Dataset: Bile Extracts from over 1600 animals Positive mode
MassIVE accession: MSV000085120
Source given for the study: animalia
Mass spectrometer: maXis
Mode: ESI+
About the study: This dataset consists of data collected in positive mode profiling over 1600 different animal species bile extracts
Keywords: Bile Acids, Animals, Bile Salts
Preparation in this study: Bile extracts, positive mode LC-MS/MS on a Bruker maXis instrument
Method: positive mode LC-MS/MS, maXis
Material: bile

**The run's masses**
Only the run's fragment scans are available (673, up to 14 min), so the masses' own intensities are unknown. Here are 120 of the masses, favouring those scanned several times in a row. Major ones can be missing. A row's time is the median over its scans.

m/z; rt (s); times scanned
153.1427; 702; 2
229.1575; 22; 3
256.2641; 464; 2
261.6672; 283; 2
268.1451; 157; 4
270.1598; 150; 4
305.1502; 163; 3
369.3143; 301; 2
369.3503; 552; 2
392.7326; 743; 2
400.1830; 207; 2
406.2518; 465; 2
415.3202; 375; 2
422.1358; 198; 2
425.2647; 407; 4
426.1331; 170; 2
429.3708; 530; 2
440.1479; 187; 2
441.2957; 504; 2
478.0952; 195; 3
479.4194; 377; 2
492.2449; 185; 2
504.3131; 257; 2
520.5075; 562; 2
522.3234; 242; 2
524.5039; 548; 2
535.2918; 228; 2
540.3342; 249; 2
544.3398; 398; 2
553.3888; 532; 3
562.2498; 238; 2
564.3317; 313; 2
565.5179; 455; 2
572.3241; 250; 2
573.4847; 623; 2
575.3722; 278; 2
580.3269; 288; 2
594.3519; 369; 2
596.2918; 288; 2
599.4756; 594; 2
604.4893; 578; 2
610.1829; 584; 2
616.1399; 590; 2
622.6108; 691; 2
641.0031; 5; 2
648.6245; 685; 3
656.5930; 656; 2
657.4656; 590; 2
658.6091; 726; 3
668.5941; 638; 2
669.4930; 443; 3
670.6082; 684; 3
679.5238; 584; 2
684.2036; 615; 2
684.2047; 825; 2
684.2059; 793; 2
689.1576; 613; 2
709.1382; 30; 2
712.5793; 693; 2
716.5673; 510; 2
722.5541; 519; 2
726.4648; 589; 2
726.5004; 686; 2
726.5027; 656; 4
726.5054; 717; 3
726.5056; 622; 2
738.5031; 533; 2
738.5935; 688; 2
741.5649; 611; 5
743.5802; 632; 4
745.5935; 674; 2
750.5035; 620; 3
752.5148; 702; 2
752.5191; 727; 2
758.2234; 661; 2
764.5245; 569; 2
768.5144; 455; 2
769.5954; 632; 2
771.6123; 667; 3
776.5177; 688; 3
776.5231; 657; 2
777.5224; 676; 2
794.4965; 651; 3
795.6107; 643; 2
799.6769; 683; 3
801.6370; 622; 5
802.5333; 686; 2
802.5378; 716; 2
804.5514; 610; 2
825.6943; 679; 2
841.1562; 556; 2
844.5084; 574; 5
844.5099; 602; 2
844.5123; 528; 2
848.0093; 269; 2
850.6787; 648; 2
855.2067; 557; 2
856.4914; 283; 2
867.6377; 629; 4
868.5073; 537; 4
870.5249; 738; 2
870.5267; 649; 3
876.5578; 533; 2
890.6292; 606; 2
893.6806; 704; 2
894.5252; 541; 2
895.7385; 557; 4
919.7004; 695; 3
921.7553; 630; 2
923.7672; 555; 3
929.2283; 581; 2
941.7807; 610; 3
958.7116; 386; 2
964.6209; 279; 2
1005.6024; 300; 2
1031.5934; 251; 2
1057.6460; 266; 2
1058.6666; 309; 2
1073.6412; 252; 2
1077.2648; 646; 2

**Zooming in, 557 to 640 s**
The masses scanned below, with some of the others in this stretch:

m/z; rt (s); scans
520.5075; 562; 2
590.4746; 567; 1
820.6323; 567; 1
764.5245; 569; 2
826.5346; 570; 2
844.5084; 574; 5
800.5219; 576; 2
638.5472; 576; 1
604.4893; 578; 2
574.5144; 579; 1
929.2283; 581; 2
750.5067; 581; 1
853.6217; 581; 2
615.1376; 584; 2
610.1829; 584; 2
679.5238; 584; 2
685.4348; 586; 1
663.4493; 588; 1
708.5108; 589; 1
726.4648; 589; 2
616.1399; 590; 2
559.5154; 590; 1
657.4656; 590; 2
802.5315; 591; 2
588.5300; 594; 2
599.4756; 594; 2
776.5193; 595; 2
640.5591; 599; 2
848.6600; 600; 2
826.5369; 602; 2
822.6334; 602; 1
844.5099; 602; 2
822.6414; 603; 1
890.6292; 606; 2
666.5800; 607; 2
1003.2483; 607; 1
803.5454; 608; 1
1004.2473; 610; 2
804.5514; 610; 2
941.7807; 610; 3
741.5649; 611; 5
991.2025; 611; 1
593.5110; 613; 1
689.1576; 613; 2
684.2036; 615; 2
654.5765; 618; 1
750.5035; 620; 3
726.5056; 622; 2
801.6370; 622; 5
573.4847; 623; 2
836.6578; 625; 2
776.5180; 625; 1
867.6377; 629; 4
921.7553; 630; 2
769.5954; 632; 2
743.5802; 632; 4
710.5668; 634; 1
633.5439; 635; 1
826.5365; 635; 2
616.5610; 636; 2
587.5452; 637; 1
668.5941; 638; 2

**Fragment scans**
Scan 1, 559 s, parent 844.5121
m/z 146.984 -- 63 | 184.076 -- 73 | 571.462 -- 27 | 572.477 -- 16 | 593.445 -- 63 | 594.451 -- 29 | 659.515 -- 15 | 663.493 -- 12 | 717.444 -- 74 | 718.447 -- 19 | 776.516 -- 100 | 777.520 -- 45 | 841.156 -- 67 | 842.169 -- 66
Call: Tentative composition C44H81KNNaO8P+. Another ion of the same compound would help confirm this.

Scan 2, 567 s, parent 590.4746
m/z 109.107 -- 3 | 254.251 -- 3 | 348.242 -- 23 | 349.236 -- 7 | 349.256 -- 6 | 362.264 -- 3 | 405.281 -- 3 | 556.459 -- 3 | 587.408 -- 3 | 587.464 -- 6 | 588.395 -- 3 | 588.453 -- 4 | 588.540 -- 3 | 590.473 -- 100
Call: The ion is C34H65NNaO5+. A better scan would help confirm this.

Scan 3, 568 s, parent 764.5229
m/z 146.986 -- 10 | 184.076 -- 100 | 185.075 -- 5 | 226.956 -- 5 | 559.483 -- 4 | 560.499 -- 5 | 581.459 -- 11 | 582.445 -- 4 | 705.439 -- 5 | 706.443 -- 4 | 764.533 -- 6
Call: Tentative composition C43H75NO8P+.
Peaks:
- 581.459 C38H61O4+

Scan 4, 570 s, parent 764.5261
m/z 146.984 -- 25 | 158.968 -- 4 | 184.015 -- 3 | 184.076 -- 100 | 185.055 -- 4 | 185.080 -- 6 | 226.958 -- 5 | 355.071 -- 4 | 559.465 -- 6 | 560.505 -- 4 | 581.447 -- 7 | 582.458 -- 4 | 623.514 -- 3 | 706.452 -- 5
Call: Tentative composition C43H75NO8P+. Class: Glycerophospholipids.
Peaks:
- 158.968 CH4O7P+
- 146.984 C4H4O4P+

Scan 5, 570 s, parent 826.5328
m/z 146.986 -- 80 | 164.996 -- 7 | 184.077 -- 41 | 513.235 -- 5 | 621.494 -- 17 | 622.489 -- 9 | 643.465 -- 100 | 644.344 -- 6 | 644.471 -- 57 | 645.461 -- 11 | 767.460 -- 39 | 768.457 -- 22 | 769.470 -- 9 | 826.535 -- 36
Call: Likely formula C46H78NO8P ([M+Na]+, ion C46H78NNaO8P+). Class: Glycerophospholipids.
Peaks:
- 826.535 C46H78NNaO8P+ (precursor)
- 769.470 C43H71NaO8P+ (C3H7N lost)
- 768.457 C42H68NNaO8P+ (C4H10 lost)
- 767.460 C43H69NaO8P+ (C3H9N lost)
- 513.235 C27H39NaO6P+

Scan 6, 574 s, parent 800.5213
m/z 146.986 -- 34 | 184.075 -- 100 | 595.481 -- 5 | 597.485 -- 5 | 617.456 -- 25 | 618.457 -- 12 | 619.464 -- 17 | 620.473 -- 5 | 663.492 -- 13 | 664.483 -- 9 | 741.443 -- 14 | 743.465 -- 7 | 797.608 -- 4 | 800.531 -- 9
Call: The ion is C44H76NNaO8P+. Class: Glycerophospholipids.
Peaks:
- 743.465 C41H69NaO8P+ (C3H7N lost)
- 741.443 C41H67NaO8P+ (C3H9N lost)

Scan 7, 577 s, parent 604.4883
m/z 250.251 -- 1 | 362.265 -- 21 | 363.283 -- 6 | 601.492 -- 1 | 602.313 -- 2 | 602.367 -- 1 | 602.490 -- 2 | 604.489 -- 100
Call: Tentative composition C35H67NNaO5+. Another ion of the same compound would help confirm this.
Peaks:
- 604.489 C35H67NNaO5+ (precursor)
- 362.265 C20H37NNaO3+

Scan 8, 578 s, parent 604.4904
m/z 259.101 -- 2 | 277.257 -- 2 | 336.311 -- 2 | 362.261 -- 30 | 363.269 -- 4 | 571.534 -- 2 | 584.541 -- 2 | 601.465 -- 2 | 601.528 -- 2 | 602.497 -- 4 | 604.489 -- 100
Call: Tentative composition C35H67NNaO5+. Another ion of the same compound would help confirm this.

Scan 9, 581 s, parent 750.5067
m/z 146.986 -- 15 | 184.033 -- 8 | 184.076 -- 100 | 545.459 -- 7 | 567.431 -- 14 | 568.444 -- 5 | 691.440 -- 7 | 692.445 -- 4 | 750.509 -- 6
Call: The ion is C40H74NNaO8P+. Class: Glycerophospholipids.
Peaks:
- 750.509 C40H74NNaO8P+ (precursor)
- 545.459 C35H61O4+

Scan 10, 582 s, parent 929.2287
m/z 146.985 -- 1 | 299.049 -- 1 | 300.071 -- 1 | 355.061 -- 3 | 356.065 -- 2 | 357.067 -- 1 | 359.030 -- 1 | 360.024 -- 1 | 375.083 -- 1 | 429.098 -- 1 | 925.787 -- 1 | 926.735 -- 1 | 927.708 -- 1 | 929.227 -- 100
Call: Likely siloxane background ion. A better scan would help confirm this.

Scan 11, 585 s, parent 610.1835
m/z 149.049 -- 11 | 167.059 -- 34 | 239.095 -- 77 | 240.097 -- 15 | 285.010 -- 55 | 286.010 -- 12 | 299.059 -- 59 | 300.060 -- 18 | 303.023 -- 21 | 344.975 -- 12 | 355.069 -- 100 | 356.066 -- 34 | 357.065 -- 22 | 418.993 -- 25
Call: Likely siloxane background ion. A better scan would help confirm this.

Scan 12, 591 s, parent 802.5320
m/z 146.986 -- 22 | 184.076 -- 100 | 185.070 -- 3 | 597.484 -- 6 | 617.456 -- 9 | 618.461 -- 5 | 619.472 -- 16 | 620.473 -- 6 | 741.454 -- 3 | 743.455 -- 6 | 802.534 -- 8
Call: Tentative composition C46H77NO8P+. Class: Glycerophospholipids.

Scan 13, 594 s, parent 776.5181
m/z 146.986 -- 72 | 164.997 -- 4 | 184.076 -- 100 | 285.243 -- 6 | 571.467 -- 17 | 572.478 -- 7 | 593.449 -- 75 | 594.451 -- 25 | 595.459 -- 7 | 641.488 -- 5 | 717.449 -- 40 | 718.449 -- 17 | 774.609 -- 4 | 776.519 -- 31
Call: Tentative composition C42H76NNaO8P+. Class: Glycerophospholipids.
Peaks:
- 776.519 C42H76NNaO8P+ (precursor)
- 717.449 C39H67NaO8P+ (C3H9N lost)
- 285.243 C17H33O3+

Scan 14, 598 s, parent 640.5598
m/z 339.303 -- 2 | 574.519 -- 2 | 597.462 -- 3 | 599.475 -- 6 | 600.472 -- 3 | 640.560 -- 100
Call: Tentative composition C40H75NNaO3+. Another ion of the same compound would help confirm this.

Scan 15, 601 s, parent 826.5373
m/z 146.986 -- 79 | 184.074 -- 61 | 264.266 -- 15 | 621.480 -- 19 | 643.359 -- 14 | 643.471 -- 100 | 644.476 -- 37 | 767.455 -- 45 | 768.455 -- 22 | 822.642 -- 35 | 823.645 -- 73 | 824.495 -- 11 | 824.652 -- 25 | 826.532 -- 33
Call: Probably PC 38:7, C46H78NO8P, as [M+Na]+. Another ion of the same compound would help confirm this.
Peaks:
- 826.532 C46H78NNaO8P+ (precursor)
- 768.455 C42H68NNaO8P+ (C4H10 lost)
- 767.455 C43H69NaO8P+ (C3H9N lost)

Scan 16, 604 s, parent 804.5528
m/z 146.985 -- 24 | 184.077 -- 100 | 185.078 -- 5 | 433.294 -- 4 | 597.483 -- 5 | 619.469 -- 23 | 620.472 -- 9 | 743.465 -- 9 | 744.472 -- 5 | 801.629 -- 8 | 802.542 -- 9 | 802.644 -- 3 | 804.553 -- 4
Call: Probably PC 38:7, C46H78NO8P, as [M+H]+.
Peaks:
- 804.553 C46H79NO8P+ (precursor)
- 433.294 C26H41O5+
- 146.985 C4H4O4P+

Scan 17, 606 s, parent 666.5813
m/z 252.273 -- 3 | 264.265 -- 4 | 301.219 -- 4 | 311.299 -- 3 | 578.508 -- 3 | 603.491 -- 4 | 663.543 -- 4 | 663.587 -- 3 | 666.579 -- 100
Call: Likely inorganic or metal-containing ion. A better scan would help confirm this.

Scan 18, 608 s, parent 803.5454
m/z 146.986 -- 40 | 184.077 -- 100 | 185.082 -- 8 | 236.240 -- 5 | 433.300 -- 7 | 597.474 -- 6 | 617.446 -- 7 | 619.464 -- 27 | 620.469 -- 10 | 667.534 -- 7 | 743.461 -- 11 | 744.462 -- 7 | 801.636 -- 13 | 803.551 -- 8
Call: Tentative composition C44H78NNaO8P+. What was isolated is the M+1 isotope of that ion.

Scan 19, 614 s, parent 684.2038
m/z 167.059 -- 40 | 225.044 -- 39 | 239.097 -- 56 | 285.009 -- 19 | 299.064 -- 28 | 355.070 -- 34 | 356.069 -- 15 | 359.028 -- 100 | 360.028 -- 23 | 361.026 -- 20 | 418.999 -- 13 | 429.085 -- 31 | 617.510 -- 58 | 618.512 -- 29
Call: Likely siloxane background ion.

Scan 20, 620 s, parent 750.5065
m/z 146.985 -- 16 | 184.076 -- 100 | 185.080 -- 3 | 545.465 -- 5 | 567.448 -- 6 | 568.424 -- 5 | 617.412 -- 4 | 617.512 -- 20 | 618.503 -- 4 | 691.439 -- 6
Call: Probably PC 34:6, C42H72NO8P, as [M+H]+.
Peaks:
- 691.439 C39H64O8P+ (C3H9N lost)
- 617.512 C39H69O5+
- 545.465 C32H66O4P+
- 146.985 C4H4O4P+

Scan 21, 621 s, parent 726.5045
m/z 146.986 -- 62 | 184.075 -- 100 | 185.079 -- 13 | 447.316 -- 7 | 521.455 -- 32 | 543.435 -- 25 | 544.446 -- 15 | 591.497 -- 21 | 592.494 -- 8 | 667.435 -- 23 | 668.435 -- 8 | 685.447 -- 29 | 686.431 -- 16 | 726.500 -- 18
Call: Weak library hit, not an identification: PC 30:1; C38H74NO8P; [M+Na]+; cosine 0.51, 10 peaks. No confident formula. Neutral losses: C3H9N to 667.435.

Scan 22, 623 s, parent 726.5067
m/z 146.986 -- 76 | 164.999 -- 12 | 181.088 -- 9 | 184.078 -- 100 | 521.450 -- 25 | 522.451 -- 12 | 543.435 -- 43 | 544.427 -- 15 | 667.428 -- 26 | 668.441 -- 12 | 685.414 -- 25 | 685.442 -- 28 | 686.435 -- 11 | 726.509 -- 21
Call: Tentative composition C40H73NO8P+. Class: Glycerophospholipids.
Peaks:
- 726.509 C40H73NO8P+ (precursor)
- 667.428 C37H64O8P+ (C3H9N lost)

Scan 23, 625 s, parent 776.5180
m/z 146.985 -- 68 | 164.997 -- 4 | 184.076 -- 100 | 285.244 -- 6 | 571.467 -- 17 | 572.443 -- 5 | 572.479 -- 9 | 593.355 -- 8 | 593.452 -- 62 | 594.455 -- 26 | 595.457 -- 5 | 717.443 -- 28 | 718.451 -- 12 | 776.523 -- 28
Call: The ion is C42H76NNaO8P+. Class: Glycerophospholipids.
Peaks:
- 776.523 C42H76NNaO8P+ (precursor)
- 717.443 C39H67NaO8P+ (C3H9N lost)
- 285.244 C17H33O3+
- 146.985 C4H4O4P+

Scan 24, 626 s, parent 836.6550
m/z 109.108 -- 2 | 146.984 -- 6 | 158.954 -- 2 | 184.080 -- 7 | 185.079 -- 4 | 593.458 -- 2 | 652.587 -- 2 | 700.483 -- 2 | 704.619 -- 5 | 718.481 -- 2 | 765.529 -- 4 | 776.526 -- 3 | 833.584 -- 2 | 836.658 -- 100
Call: Tentative composition C49H91NO7P+. A better scan would help confirm this.

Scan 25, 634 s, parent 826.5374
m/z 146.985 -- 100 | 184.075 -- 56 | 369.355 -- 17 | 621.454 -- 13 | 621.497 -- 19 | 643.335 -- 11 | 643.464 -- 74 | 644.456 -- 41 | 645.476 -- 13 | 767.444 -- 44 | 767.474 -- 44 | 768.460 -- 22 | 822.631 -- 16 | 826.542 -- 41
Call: A weak lead: PC 40:9;O, C48H78NO9P, [M+H-H2O]+.
Peaks:
- 826.542 C48H77NO8P+ (precursor)
- 768.460 C44H67NO8P+ (C4H10 lost)
- 643.335 C36H52O8P+
- 369.355 C27H45+
- 146.985 C4H4O4P+

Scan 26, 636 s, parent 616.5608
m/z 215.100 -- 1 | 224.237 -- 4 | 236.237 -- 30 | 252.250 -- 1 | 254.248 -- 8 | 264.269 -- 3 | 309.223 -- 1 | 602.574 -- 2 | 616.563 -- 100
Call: A weak lead: Cer 40:4;O2, C40H73NO3, [M+H]+. A better scan would help confirm this.
Peaks:
- 616.563 C40H74NO3+ (precursor)
- 309.223 C22H29O+
- 264.269 C18H34N+
- 254.248 C16H32NO+
- 236.237 C16H30N+
- 224.237 C15H30N+

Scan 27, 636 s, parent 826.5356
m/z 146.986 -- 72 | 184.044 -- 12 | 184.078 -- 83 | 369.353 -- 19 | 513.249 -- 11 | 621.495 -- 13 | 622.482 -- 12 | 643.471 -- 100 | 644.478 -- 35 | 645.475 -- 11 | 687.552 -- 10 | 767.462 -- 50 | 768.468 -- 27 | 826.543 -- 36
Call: Probably PC 38:7, C46H78NO8P, as [M+Na]+. Another ion of the same compound would help confirm this.
Peaks:
- 826.543 C46H78NNaO8P+ (precursor)
- 767.462 C43H69NaO8P+ (C3H9N lost)
- 369.353 C27H45+

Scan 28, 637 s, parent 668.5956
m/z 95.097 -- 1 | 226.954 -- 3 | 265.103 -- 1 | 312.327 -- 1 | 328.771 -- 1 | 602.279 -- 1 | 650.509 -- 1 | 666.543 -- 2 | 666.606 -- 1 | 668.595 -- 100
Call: Tentative composition C44H78NO3+. A better scan would help confirm this.

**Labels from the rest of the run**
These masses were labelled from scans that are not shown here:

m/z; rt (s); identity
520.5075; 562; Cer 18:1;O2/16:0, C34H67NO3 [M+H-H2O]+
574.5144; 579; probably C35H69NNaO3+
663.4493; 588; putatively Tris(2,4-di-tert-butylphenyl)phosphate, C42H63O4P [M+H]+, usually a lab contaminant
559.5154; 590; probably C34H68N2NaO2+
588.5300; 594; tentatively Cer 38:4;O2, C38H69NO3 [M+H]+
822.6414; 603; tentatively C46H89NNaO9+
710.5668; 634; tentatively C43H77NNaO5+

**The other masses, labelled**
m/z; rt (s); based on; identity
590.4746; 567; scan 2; probably C34H65NNaO5+
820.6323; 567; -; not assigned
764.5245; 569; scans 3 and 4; tentatively C43H75NO8P+
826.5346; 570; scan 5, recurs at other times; probably C46H78NO8P [M+Na]+ (perhaps background, or a peak's tail)
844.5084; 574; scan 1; tentatively C44H81KNNaO8P+
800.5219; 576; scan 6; C44H76NNaO8P+
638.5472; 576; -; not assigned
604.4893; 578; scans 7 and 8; tentatively C35H67NNaO5+
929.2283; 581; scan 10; probably a siloxane background ion
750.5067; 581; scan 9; C40H74NNaO8P+
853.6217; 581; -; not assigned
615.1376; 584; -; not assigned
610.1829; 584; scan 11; probably a siloxane background ion
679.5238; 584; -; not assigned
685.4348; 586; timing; probably [M+Na]+ of the molecule that gives 663.4493 (putatively Tris(2,4-di-tert-butylphenyl)phosphate), usually a lab contaminant
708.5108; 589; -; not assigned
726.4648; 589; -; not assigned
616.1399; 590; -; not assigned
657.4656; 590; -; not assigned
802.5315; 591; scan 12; tentatively C46H77NO8P+
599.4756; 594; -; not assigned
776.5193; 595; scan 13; tentatively C42H76NNaO8P+
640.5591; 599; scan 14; tentatively C40H75NNaO3+
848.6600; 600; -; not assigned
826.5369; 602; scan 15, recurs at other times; likely PC 38:7, C46H78NO8P [M+Na]+ (perhaps background, or a peak's tail)
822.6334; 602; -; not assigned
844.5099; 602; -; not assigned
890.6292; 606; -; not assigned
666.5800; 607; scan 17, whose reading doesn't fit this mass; not assigned
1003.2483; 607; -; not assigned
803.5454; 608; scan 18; perhaps an isotope peak of C44H78NNaO8P+
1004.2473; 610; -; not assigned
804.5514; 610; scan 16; likely PC 38:7, C46H78NO8P [M+H]+
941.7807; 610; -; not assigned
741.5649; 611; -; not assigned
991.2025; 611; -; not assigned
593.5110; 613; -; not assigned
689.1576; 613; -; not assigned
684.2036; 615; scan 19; probably a siloxane background ion
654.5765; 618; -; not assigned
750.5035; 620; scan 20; likely PC 34:6, C42H72NO8P [M+H]+
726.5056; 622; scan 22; tentatively C40H73NO8P+
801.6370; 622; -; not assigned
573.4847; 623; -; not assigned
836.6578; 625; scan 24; tentatively C49H91NO7P+
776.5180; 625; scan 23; C42H76NNaO8P+
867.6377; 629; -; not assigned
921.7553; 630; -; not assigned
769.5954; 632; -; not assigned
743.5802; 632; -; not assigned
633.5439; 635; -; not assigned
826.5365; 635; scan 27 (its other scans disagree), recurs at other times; likely PC 38:7, C46H78NO8P [M+Na]+ (perhaps background, or a peak's tail)
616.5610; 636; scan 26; tentatively Cer 40:4;O2, C40H73NO3 [M+H]+
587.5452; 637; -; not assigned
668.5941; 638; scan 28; tentatively C44H78NO3+

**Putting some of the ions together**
- At 588 s, 2 masses probably come from one molecule, putatively Tris(2,4-di-tert-butylphenyl)phosphate (C42H63O4P), usually a lab contaminant: 663.4493 [M+H]+ and 685.4348 [M+Na]+.